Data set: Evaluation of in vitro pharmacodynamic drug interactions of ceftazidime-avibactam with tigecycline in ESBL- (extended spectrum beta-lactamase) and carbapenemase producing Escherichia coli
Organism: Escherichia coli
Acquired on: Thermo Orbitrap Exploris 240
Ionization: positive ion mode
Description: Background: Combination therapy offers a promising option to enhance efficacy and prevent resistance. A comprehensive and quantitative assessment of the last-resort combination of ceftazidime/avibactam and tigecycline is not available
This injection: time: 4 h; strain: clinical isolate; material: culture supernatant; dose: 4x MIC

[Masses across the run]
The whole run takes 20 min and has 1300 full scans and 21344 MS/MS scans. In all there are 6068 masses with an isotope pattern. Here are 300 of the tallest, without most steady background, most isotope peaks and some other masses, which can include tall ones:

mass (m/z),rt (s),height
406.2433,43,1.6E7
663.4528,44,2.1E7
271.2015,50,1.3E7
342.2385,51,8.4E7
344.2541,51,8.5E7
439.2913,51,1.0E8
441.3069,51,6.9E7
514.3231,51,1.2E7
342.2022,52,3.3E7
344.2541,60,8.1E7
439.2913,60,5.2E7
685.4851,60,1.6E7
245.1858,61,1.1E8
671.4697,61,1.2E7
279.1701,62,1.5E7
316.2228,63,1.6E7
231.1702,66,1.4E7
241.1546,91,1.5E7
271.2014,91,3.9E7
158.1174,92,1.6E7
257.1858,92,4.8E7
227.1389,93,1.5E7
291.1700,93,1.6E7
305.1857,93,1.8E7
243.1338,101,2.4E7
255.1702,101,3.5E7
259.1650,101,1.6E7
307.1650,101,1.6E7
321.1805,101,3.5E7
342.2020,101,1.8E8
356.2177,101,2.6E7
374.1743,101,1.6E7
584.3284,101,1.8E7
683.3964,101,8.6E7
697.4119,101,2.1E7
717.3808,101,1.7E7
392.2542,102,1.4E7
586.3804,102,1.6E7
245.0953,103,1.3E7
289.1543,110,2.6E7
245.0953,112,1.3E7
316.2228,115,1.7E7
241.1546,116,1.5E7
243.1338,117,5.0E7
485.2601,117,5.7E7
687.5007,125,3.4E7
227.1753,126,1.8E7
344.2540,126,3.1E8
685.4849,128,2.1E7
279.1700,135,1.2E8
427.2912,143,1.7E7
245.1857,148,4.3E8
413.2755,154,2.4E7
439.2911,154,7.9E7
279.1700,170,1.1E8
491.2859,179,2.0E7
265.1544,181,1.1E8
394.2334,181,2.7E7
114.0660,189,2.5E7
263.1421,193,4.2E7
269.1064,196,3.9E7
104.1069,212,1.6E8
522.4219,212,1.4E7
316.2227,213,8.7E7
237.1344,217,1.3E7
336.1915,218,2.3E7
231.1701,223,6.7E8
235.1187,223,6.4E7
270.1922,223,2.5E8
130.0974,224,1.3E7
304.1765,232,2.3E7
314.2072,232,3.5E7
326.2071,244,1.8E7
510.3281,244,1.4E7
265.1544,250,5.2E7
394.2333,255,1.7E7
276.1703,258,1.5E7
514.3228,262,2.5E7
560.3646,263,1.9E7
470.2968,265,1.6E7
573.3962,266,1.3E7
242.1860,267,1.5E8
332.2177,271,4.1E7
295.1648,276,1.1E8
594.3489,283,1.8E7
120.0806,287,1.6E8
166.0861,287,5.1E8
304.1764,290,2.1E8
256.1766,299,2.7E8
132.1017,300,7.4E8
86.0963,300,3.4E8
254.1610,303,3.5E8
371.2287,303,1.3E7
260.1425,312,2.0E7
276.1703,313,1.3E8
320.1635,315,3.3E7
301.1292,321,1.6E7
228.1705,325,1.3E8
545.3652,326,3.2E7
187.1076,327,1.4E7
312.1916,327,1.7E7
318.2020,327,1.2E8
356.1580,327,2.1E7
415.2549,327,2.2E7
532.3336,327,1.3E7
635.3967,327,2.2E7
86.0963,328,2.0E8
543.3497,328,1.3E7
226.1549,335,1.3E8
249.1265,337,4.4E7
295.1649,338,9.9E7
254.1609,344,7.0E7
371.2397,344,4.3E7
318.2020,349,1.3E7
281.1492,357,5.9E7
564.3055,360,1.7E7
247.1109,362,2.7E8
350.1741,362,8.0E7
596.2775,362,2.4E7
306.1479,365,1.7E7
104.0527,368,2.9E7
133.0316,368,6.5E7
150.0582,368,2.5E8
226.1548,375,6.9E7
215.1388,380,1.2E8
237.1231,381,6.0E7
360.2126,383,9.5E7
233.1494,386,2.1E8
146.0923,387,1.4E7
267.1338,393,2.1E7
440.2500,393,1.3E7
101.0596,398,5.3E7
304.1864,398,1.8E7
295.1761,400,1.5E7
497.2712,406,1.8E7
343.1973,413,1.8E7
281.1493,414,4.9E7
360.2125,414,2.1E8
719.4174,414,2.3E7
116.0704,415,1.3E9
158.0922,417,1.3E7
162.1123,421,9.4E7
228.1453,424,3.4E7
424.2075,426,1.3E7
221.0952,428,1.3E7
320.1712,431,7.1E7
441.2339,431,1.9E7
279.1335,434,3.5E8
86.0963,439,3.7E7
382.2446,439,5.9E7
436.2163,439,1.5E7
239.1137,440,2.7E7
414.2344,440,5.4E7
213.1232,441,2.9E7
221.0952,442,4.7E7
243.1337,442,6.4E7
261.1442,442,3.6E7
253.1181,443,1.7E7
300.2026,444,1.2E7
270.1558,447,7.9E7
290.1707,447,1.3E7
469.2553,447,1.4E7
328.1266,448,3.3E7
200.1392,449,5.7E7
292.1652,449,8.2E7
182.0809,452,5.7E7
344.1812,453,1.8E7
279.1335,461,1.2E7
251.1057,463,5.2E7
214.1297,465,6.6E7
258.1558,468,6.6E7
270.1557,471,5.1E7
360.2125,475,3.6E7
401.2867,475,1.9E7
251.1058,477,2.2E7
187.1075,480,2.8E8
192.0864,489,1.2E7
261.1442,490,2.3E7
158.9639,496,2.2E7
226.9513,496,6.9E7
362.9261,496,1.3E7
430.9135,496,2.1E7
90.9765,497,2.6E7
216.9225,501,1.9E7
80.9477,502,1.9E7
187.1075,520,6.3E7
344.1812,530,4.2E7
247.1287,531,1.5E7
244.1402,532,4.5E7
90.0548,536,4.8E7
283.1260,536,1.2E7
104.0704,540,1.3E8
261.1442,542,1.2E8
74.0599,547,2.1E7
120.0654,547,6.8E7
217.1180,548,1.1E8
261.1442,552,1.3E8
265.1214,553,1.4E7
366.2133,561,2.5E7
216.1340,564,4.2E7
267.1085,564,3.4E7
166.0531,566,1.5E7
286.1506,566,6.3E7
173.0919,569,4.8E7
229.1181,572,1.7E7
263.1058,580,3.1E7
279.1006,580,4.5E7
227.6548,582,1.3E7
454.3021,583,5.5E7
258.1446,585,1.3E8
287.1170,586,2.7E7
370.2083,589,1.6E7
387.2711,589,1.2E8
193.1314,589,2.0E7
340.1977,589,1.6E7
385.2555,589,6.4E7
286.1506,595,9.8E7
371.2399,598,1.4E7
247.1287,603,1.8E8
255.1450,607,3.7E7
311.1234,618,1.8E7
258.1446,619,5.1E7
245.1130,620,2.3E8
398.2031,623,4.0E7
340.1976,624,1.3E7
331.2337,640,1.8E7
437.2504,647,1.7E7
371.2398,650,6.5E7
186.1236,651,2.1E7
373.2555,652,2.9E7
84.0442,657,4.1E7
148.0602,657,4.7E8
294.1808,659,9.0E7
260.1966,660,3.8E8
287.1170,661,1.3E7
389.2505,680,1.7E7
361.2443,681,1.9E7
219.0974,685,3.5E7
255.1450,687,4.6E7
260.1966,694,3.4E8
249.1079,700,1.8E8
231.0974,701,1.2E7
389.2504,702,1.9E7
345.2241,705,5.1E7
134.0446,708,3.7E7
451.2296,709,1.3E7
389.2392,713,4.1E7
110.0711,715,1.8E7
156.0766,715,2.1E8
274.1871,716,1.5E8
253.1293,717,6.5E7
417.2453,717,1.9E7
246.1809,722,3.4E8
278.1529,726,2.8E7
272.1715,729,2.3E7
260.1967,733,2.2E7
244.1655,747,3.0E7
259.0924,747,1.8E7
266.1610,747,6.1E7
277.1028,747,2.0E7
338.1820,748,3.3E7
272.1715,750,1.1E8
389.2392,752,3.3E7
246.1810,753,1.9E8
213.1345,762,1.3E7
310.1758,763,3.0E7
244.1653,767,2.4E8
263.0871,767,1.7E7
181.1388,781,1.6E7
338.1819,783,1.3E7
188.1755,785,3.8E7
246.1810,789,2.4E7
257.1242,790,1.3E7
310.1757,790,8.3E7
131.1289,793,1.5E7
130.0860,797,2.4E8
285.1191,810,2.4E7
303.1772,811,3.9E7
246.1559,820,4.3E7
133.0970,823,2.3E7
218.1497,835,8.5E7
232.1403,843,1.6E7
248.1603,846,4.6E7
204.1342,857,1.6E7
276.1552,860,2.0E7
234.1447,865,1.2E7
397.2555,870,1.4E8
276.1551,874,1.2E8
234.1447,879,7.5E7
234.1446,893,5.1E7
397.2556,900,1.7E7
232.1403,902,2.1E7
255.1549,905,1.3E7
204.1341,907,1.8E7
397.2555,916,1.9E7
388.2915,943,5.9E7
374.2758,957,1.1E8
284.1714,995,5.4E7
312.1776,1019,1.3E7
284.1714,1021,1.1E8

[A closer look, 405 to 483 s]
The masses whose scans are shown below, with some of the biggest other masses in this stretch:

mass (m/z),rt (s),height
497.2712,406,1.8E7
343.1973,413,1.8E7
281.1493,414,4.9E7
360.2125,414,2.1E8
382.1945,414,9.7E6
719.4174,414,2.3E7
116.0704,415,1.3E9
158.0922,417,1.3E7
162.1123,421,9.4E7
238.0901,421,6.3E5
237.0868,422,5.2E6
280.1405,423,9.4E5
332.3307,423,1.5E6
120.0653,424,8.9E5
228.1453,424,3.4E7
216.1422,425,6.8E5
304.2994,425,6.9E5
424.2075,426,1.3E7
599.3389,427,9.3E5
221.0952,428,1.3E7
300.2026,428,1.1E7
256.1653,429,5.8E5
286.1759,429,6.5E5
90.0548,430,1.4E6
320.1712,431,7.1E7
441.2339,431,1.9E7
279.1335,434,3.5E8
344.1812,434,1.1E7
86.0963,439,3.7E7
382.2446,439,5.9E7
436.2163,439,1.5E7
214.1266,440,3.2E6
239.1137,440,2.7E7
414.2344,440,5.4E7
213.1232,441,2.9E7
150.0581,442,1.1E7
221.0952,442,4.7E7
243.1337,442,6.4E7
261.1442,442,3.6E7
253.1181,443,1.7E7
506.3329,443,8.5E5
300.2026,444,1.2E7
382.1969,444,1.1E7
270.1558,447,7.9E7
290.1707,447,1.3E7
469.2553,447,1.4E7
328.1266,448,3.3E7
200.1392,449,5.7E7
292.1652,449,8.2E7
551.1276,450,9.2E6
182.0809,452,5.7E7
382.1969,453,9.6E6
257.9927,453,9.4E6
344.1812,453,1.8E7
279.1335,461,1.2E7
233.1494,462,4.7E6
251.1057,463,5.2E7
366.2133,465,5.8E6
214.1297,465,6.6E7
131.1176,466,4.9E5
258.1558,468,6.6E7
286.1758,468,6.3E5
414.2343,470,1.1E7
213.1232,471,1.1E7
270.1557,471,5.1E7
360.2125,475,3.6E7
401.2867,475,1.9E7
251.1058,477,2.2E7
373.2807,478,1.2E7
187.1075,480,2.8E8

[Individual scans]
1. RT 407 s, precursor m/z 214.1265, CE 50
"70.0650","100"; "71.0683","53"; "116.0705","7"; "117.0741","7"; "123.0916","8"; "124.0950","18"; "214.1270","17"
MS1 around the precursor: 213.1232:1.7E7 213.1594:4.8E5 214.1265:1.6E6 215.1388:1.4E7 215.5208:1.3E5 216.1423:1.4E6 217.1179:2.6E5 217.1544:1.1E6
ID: [M+H]+ of C10H16N2O3; a weak lead is Pro-Pro, O=C(O)C1CCCN1C(=O)C1CCCN1 or something close to it. (p = 0.53) Likely class: Carboxylic acids and derivatives. What was isolated is the M+1 isotope of that ion.

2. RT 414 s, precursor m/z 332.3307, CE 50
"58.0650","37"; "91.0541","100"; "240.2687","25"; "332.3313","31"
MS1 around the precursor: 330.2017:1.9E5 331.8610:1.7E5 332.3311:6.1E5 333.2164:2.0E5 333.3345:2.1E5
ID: Composition C23H42N+; not identified further. (p = 1.00). Likely class: Benzene and substituted derivatives.
Fragment ions: m/z 58.0650 C3H8N+ | m/z 91.0541 C7H7+ | m/z 240.2687 C16H34N+ (C7H8 lost) | m/z 332.3313 precursor

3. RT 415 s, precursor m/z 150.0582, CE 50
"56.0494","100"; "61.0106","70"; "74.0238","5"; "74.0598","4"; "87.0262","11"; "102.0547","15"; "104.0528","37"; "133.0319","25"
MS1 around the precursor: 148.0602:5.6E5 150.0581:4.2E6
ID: Neutral formula C5H11NO2S ([M+H]+); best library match Methionine, SMILES CSCCC(N)C(=O)O. Stereochemistry is not determined. Class: Organic acids and derivatives > Carboxylic acids and derivatives.
Fragment ions: m/z 56.0494 C3H6N+ (C2H6O2S lost) | m/z 61.0106 C2H5S+ (C3H7NO2 lost) | m/z 74.0238 C2H4NO2+ (C3H8S lost) | m/z 74.0598 C3H8NO+ (C2H4OS lost) | m/z 87.0262 C4H7S+ (CH5NO2 lost) | m/z 102.0547 C4H8NO2+ (CH4S lost) | m/z 104.0528 C4H10NS+ (CH2O2 lost) | m/z 133.0319 C5H9O2S+ (NH3 lost)

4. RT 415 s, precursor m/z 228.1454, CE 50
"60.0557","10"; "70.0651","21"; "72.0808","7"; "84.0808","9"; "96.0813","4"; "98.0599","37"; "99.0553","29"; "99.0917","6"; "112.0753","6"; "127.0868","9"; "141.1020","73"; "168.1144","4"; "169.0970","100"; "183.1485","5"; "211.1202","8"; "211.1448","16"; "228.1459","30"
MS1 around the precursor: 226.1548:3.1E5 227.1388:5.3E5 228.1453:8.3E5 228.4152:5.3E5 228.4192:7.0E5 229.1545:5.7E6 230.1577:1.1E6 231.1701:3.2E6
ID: C9H18N5O2+; most likely C9H17N5O2 as [M+H]+. No structure assigned. (p = 0.95). Likely class: Carboxylic acids and derivatives.
Chance of each structure for C9H17N5O2 [M+H]+: CC1NC(=O)C(CCCNC(=N)N)NC1=O (in silico): 15% | not listed: 85%
Fragment ions: m/z 70.0651 C4H8N+ (C5H10N4O2 lost) | m/z 72.0808 C4H10N+ (C5H8N4O2 lost) | m/z 84.0808 C5H10N+ (C4H8N4O2 lost) | m/z 96.0813 C6H10N+ (C3H8N4O2 lost) | m/z 98.0599 C5H8NO+ (C4H10N4O lost) | m/z 99.0553 C4H7N2O+ (C5H11N3O lost) | m/z 99.0917 C5H11N2+ (C4H7N3O2 lost) | m/z 112.0753 C6H10NO+ (C3H8N4O lost) | m/z 127.0868 C6H11N2O+ (C3H7N3O lost) | m/z 141.1020 C7H13N2O+ (C2H5N3O lost) | m/z 169.0970 C8H13N2O2+ (CH5N3 lost) | m/z 228.1459 precursor

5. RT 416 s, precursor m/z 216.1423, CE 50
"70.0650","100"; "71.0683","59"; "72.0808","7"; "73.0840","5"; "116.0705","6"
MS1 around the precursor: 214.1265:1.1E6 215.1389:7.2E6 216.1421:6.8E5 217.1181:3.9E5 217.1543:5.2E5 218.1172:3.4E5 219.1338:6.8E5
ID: Likely H-Pro-Val-OH, CC(C)C(NC(=O)C1CCCN1)C(=O)O or a close isomer (C10H18N2O3, [M+H]+). (p = 0.73) Likely class: Carboxylic acids and derivatives. What was isolated is the M+1 isotope of that ion.

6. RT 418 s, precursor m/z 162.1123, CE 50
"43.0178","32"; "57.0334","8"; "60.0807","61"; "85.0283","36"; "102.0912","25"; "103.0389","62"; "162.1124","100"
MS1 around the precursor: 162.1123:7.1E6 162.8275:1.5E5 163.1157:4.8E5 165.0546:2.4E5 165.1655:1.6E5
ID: Composition C7H16NO3+; not identified further. (p = 1.00). Likely class: Organonitrogen compounds.
Fragment ions: m/z 43.0178 C2H3O+ (C5H13NO2 lost) | m/z 57.0334 C3H5O+ (C4H11NO2 lost) | m/z 60.0807 C3H10N+ (C4H6O3 lost) | m/z 85.0283 C4H5O2+ | m/z 102.0912 C5H12NO+ (C2H4O2 lost) | m/z 103.0389 C4H7O3+ (C3H9N lost) | m/z 162.1124 precursor

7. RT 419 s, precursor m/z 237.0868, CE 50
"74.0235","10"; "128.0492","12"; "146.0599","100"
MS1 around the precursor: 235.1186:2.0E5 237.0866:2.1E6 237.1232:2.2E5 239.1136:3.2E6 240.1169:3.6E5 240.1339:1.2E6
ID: [M+H]+ of C11H12N2O4; a weak lead is 3-(3-hydroxy-2-oxo-2,3-dihydro-1H-indol-3-yl)-alanine, NC(CC1(O)C(=O)Nc2ccccc21)C(=O)O or something close to it. (p = 0.51).
Chance of each structure for C11H12N2O4 [M+H]+: 3-(3-hydroxy-2-oxo-2,3-dihydro-1H-indol-3-yl)-alanine, NC(CC1(O)C(=O)Nc2ccccc21)C(=O)O: 40% | not listed: 60%
Fragment ions: m/z 74.0235 C2H4NO2+ (C9H9NO2 lost) | m/z 128.0492 C9H6N+ (C2H7NO4 lost) | m/z 146.0599 C9H8NO+ (C2H5NO3 lost)

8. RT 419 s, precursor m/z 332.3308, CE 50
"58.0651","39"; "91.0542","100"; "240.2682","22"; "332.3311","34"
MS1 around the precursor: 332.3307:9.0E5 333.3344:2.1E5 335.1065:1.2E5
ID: Composition C23H42N+; not identified further. (p = 1.00). Likely class: Benzene and substituted derivatives.
Fragment ions: m/z 58.0651 C3H8N+ | m/z 91.0542 C7H7+ | m/z 240.2682 C16H34N+ (C7H8 lost) | m/z 332.3311 precursor

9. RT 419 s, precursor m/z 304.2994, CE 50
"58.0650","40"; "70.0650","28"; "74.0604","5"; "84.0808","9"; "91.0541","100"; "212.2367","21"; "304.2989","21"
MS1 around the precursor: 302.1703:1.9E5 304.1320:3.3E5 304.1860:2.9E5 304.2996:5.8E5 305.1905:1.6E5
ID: Benzododecinium, CCCCCCCCCCCC[N+](C)(C)Cc1ccccc1 or a close isomer (C21H38N, [M]+). (p = 0.94). Likely class: Benzene and substituted derivatives.
Fragment ions: m/z 58.0650 C3H8N+ | m/z 70.0650 C4H8N+ | m/z 84.0808 C5H10N+ | m/z 91.0541 C7H7+ | m/z 212.2367 C14H30N+ (C7H8 lost) | m/z 304.2989 precursor

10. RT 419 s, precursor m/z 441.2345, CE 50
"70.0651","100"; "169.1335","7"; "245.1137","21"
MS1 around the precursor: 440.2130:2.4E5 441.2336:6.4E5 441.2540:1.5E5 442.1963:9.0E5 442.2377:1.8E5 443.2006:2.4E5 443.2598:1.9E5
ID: C20H33N4O7+; most likely C20H32N4O7 as [M+H]+. No structure assigned. (p = 1.00). Likely class: Polypeptides.
Chance of each structure for C20H32N4O7 [M+H]+: CC(C)C(NC(=O)C1CCCN1)C(=O)N1CCCC1C(=O)NC(CCC(=O)O)C(=O)O (in silico): 16% | CC(C)C(N)C(=O)N1CCCC1C(=O)N1CCCC1C(=O)NC(CCC(=O)O)C(=O)O (in silico): 3% | not listed: 81%
Fragment ions: m/z 70.0651 C4H8N+ | m/z 169.1335 C9H17N2O+ | m/z 245.1137 C10H17N2O5+ (C10H16N2O2 lost)

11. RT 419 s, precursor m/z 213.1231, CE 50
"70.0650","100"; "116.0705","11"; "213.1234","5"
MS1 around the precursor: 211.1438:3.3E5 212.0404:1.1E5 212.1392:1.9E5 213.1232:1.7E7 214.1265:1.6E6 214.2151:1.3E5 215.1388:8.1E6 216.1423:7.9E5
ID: [M+H]+ of C10H16N2O3; a weak lead is Pro-Pro, O=C(O)C1CCCN1C(=O)C1CCCN1 or something close to it. (p = 0.60). Likely class: Carboxylic acids and derivatives.
Fragment ions: m/z 70.0650 C4H8N+ (C6H9NO3 lost) | m/z 116.0705 C5H10NO2+ (C5H7NO lost) | m/z 213.1234 precursor

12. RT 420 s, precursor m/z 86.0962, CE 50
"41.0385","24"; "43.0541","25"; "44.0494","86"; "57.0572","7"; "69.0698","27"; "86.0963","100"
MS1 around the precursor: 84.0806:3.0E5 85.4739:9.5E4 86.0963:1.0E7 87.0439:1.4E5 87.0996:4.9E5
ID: Composition C5H12N+; not identified further. Possibly formed in the source. (p = 1.00).
Fragment ions: m/z 41.0385 C3H5+ (C2H7N lost) | m/z 43.0541 C3H7+ (C2H5N lost) | m/z 44.0494 C2H6N+ (C3H6 lost) | m/z 69.0698 C5H9+ (NH3 lost) | m/z 86.0963 precursor

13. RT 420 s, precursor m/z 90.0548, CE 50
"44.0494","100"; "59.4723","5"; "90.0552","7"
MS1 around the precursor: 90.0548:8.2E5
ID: Composition C3H8NO2+; not identified further. A better scan would help confirm this. (p = 0.98).
Chance of each structure for C3H7NO2 [M+H]+: Alanine, CC(N)C(=O)O: 10% | beta-Alanine, NCCC(=O)O: 4% | Sarcosine, CNCC(=O)O: 4% | not listed: 82%
Fragment ions: m/z 44.0494 C2H6N+ (CH2O2 lost) | m/z 90.0552 precursor

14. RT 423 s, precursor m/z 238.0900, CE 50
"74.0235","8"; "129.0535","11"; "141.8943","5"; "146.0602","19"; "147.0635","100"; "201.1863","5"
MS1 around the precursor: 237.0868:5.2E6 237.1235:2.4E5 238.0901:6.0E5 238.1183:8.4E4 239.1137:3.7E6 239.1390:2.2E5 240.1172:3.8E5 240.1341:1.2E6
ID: Composition C11H13N2O4+; not identified further. What was isolated is the M+1 isotope of that ion.

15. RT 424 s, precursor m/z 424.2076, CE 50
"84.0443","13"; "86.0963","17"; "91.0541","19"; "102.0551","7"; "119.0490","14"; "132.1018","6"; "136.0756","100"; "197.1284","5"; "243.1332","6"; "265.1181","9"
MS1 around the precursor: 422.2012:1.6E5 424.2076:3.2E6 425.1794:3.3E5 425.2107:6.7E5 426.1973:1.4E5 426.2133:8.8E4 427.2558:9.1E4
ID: [M+H]+ of C20H29N3O7; a weak lead is Tyr-Ile-Glu, CCC(C)C(NC(=O)C(N)Cc1ccc(O)cc1)C(=O)NC(CCC(=O)O)C(=O)O or something close to it. (p = 0.52). Likely class: Polypeptides.
Fragment ions: m/z 84.0443 C4H6NO+ | m/z 86.0963 C5H12N+ | m/z 91.0541 C7H7+ | m/z 102.0551 C4H8NO2+ | m/z 119.0490 C8H7O+ | m/z 132.1018 C6H14NO2+ | m/z 136.0756 C8H10NO+ | m/z 197.1284 C10H17N2O2+ | m/z 243.1332 C11H19N2O4+ (C9H11NO3 lost) | m/z 265.1181 C13H17N2O4+ (C7H13NO3 lost)

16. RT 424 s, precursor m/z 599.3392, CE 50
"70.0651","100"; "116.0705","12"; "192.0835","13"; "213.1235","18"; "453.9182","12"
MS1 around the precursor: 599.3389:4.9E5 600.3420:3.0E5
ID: Low-mass fragments fit 116.0705 C5H10NO2+, 70.0651 C4H8N+. Often a marker: 70.0651 (proline immonium); isomers are possible.

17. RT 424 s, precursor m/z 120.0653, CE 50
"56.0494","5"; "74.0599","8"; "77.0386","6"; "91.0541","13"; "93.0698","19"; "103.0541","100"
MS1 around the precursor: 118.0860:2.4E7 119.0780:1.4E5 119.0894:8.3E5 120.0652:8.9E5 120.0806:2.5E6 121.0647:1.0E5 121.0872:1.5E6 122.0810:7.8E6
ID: Composition C4H10NO3+; not identified further. The spectrum may be mixed.

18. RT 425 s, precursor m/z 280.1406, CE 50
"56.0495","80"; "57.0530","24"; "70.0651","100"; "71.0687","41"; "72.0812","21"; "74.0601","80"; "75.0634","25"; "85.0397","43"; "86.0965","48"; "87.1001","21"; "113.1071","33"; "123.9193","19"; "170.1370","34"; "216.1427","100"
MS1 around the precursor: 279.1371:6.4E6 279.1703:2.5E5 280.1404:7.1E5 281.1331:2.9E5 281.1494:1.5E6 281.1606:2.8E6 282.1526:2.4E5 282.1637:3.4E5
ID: C11H23N2O4S+; most likely C11H22N2O4S as [M+H]+. No structure assigned. (p = 0.92) Likely class: Carboxylic acids and derivatives. What was isolated is the M+1 isotope of that ion.

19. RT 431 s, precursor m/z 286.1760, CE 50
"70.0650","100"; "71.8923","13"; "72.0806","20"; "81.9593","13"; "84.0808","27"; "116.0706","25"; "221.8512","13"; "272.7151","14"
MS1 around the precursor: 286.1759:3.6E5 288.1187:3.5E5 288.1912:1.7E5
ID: C13H24N3O4+; most likely C13H23N3O4 as [M+H]+. No structure assigned. (p = 0.77). Likely class: Carboxylic acids and derivatives.
Fragment ions: m/z 70.0650 C4H8N+ | m/z 72.0806 C4H10N+ | m/z 84.0808 C5H10N+ | m/z 116.0706 C5H10NO2+ (C8H14N2O2 lost)

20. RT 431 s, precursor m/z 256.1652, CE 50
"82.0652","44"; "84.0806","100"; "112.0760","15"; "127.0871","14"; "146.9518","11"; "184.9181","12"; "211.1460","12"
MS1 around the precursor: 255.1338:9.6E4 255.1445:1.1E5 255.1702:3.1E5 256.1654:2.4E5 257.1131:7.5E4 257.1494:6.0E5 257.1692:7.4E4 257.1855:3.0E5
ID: C12H22N3O3+; most likely C12H21N3O3 as [M+H]+. No structure assigned. (p = 0.79). Likely class: Carboxylic acids and derivatives.
Chance of each structure for C12H21N3O3 [M+H]+: Pyrrolysine, CC1CC=NC1C(=O)NCCCCC(N)C(=O)O: 31% | NC(CCCCNC(=O)C1CCCC=N1)C(=O)O: 6% | not listed: 63%
Fragment ions: m/z 82.0652 C5H8N+ (C7H14N2O3 lost) | m/z 84.0806 C5H10N+ (C7H12N2O3 lost) | m/z 112.0760 C6H10NO+ (C6H12N2O2 lost) | m/z 127.0871 C6H11N2O+ (C6H11NO2 lost)

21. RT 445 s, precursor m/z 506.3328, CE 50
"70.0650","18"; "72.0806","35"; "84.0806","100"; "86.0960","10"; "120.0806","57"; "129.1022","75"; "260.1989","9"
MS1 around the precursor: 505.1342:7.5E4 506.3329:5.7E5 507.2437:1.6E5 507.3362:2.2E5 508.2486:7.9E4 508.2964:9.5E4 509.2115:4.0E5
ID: Composition C26H44N5O5+; not identified further. (p = 0.99). Likely class: Polypeptides.
Fragment ions: m/z 70.0650 C4H8N+ | m/z 72.0806 C4H10N+ | m/z 84.0806 C5H10N+ | m/z 86.0960 C5H12N+ | m/z 120.0806 C8H10N+ | m/z 129.1022 C6H13N2O+

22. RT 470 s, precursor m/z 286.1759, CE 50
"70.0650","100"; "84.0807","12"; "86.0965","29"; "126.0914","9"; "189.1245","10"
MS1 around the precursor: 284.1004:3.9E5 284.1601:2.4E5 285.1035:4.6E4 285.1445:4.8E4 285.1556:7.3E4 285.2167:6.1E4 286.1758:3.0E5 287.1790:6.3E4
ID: C13H24N3O4+; most likely C13H23N3O4 as [M+H]+. No structure assigned. (p = 0.91).
Chance of each structure for C13H23N3O4 [M+H]+: Pro-Gly-Ile, CCC(C)C(NC(=O)CNC(=O)C1CCCN1)C(=O)O: 28% | Pro-Ile-Gly, CCC(C)C(NC(=O)C1CCCN1)C(=O)NCC(=O)O: 4% | not listed: 68%
Fragment ions: m/z 70.0650 C4H8N+ | m/z 84.0807 C5H10N+ | m/z 86.0965 C5H12N+ | m/z 126.0914 C7H12NO+ (C6H12N2O3 lost)

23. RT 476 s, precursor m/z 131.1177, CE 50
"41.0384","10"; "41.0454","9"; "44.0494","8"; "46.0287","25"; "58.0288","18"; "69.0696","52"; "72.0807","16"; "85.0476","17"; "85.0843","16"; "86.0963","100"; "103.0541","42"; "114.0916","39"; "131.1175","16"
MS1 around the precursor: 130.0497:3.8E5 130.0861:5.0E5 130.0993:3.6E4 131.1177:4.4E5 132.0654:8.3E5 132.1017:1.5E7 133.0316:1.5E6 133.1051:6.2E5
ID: C6H15N2O+; most likely C6H14N2O as [M+H]+. No structure assigned. (p = 0.97). Likely class: Carboxylic acids and derivatives.
Chance of each structure for C6H14N2O [M+H]+: N-(5-aminopentyl)formamide, NCCCCCNC=O: 45% | not listed: 55%
Fragment ions: m/z 41.0384 C3H5+ (C3H10N2O lost) | m/z 44.0494 C2H6N+ (C4H9NO lost) | m/z 46.0287 CH4NO+ (C5H11N lost) | m/z 58.0288 C2H4NO+ (C4H11N lost) | m/z 69.0696 C5H9+ (CH6N2O lost) | m/z 72.0807 C4H10N+ (C2H5NO lost) | m/z 86.0963 C5H12N+ (CH3NO lost) | m/z 114.0916 C6H12NO+ (NH3 lost) | m/z 131.1175 precursor

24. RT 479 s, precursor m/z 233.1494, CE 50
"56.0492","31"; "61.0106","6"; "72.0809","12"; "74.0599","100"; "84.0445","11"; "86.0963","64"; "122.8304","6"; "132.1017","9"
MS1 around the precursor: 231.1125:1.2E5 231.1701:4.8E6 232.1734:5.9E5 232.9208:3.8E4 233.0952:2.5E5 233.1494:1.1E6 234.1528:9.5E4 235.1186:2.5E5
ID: C10H21N2O4+; most likely C10H20N2O4 as [M+H]+. No structure assigned. (p = 0.96). Likely class: Carboxylic acids and derivatives.
Fragment ions: m/z 56.0492 C3H6N+ (C7H15NO4 lost) | m/z 72.0809 C4H10N+ (C6H11NO4 lost) | m/z 74.0599 C3H8NO+ (C7H13NO3 lost) | m/z 84.0445 C4H6NO+ (C6H15NO3 lost) | m/z 86.0963 C5H12N+ (C5H9NO4 lost) | m/z 132.1017 C6H14NO2+ (C4H7NO2 lost)

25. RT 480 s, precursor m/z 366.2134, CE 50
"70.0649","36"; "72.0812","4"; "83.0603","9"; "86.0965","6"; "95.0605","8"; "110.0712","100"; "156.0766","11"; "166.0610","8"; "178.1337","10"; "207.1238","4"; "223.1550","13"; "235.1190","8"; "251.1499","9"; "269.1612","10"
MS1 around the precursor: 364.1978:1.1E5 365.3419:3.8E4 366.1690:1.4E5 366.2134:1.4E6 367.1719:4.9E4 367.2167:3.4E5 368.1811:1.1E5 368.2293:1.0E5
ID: C17H28N5O4+; most likely C17H27N5O4 as [M+H]+. No structure assigned. (p = 1.00). Likely class: Carboxylic acids and derivatives.
Chance of each structure for C17H27N5O4 [M+H]+: CC(C)CC(NC(=O)C(Cc1cnc[nH]1)NC(=O)C1CCCN1)C(=O)O: 29% | CCC(C)C(NC(=O)C(Cc1cnc[nH]1)NC(=O)C1CCCN1)C(=O)O: 14% | not listed: 57%
Fragment ions: m/z 70.0649 C4H8N+ | m/z 72.0812 C4H10N+ | m/z 83.0603 C4H7N2+ | m/z 86.0965 C5H12N+ | m/z 95.0605 C5H7N2+ | m/z 110.0712 C5H8N3+ | m/z 156.0766 C6H10N3O2+ | m/z 166.0610 C7H8N3O2+ | m/z 178.1337 C10H16N3+ (C7H12N2O4 lost) | m/z 207.1238 C10H15N4O+ (C7H13NO3 lost) | m/z 223.1550 C11H19N4O+ (C6H9NO3 lost) | m/z 235.1190 C11H15N4O2+ (C6H13NO2 lost) | m/z 251.1499 C12H19N4O2+ (C5H9NO2 lost) | m/z 269.1612 C12H21N4O3+ (C5H7NO lost)

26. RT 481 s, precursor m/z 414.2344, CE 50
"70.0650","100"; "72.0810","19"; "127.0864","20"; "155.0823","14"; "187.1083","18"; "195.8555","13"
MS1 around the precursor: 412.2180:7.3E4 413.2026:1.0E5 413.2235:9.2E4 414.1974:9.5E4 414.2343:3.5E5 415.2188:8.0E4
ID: [M+H]+ of C18H31N5O6; a weak lead is CC(N)C(=O)NC(C(=O)NCC(=O)N1CCCC1C(=O)NC(C)C(=O)O)C(C)C or something close to it. (p = 0.51). Likely class: Polypeptides.
Chance of each structure for C18H31N5O6 [M+H]+: CC(N)C(=O)NC(C(=O)NCC(=O)N1CCCC1C(=O)NC(C)C(=O)O)C(C)C: 39% | CC(NC(=O)C1CCCN1C(=O)CNC(=O)C(C)NC(=O)C(N)C(C)C)C(=O)O (in silico): 3% | not listed: 58%
Fragment ions: m/z 70.0650 C4H8N+ | m/z 72.0810 C4H10N+ | m/z 127.0864 C6H11N2O+ | m/z 155.0823 C7H11N2O2+ | m/z 187.1083 C8H15N2O3+

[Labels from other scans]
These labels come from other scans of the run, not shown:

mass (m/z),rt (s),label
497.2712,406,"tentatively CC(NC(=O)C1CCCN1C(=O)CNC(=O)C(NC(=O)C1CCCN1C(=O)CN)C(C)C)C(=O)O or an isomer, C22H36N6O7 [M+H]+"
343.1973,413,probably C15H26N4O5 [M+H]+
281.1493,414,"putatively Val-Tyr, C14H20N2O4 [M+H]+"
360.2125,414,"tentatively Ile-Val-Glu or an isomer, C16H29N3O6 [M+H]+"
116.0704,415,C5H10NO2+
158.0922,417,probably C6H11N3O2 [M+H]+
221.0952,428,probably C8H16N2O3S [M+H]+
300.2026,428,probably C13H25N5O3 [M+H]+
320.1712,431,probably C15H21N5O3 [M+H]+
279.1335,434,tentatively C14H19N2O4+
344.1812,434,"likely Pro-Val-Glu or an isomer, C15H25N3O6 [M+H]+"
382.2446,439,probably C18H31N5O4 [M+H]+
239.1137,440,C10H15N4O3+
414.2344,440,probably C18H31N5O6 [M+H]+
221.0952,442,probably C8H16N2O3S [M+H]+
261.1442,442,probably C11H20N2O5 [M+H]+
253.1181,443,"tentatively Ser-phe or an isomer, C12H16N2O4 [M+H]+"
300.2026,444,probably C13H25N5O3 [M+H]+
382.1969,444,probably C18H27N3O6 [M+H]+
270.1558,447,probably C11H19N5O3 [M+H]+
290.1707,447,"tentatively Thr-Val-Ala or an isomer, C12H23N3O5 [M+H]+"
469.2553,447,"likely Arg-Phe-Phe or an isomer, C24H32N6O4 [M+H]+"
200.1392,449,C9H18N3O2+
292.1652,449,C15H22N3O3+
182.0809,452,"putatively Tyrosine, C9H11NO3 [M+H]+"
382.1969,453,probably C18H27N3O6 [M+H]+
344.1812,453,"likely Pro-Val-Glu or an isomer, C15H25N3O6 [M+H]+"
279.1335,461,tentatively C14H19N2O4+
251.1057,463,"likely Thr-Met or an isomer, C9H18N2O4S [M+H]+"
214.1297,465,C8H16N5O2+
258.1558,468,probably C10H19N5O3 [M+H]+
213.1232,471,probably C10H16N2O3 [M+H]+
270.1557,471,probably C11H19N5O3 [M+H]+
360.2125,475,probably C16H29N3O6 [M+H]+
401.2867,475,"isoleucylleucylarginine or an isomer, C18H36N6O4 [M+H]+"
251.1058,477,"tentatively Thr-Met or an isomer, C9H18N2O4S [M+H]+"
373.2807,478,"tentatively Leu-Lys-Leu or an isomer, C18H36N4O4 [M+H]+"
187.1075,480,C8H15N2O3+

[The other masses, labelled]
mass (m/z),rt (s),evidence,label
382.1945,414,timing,probably [M+Na]+ of the molecule that gives 360.2125 (tentatively Ile-Val-Glu or an isomer)
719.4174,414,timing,probably [2M+H]+ of the molecule that gives 360.2125 (tentatively Ile-Val-Glu or an isomer)
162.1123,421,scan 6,C7H16NO3+
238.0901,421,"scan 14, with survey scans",probably an isotope peak of 237.0868
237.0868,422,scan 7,"tentatively 3-(3-hydroxy-2-oxo-2,3-dihydro-1H-indol-3-yl)-alanine or an isomer, C11H12N2O4 [M+H]+"
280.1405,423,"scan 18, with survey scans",probably an isotope peak of 279.1372
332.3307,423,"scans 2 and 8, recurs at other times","C23H42N+ (perhaps background, or a peak's tail)"
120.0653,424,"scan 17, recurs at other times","probably C4H10NO3+ (the spectrum may be mixed) (perhaps background, or a peak's tail)"
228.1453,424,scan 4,probably C9H17N5O2 [M+H]+
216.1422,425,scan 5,perhaps an isotope peak of C10H19N2O3+
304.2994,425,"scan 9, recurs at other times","Benzododecinium or an isomer, C21H38N [M]+, usually a lab contaminant (perhaps background, or a peak's tail)"
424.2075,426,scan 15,"tentatively Tyr-Ile-Glu or an isomer, C20H29N3O7 [M+H]+"
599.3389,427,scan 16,not assigned
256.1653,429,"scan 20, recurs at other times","probably C12H21N3O3 [M+H]+ (perhaps background, or a peak's tail)"
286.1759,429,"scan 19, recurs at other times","probably C13H23N3O4 [M+H]+ (perhaps background, or a peak's tail)"
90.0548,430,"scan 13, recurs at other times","probably C3H8NO2+ (perhaps background, or a peak's tail)"
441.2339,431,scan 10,probably C20H32N4O7 [M+H]+
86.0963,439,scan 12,C5H12N+
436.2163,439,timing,probably [M+Na]+ of the molecule that gives 414.2344 (C18H31N5O6)
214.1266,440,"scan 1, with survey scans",probably an isotope peak of 213.1232
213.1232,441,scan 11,"tentatively Pro-Pro or an isomer, C10H16N2O3 [M+H]+"
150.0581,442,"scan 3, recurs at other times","putatively Methionine, C5H11NO2S [M+H]+ (perhaps background, or a peak's tail)"
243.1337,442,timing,probably [M+H-H2O]+ of the molecule that gives 261.1442 (C11H20N2O5)
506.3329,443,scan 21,C26H44N5O5+
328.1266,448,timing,probably [M+K]+ of the molecule that gives 290.1707 (tentatively Thr-Val-Ala or an isomer)
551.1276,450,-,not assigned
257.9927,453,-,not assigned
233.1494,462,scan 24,probably C10H20N2O4 [M+H]+
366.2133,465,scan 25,probably C17H27N5O4 [M+H]+
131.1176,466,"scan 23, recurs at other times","probably C6H14N2O [M+H]+ (perhaps background, or a peak's tail)"
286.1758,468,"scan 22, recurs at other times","probably C13H23N3O4 [M+H]+ (perhaps background, or a peak's tail)"
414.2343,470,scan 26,"tentatively CC(N)C(=O)NC(C(=O)NCC(=O)N1CCCC1C(=O)NC(C)C(=O)O)C(C)C or an isomer, C18H31N5O6 [M+H]+"

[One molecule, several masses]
- At 414 s, 3 masses probably come from one molecule, tentatively Ile-Val-Glu or an isomer (C16H29N3O6): 360.2125 [M+H]+, 382.1945 [M+Na]+ and 719.4174 [2M+H]+.
- At 440 s, 2 masses probably come from one molecule, C18H31N5O6: 414.2344 [M+H]+ and 436.2163 [M+Na]+.
- At 442 s, 2 masses probably come from one molecule, C11H20N2O5: 261.1442 [M+H]+ and 243.1337 [M+H-H2O]+.
- At 447 s, 2 masses probably come from one molecule, tentatively Thr-Val-Ala or an isomer (C12H23N3O5): 290.1707 [M+H]+ and 328.1266 [M+K]+.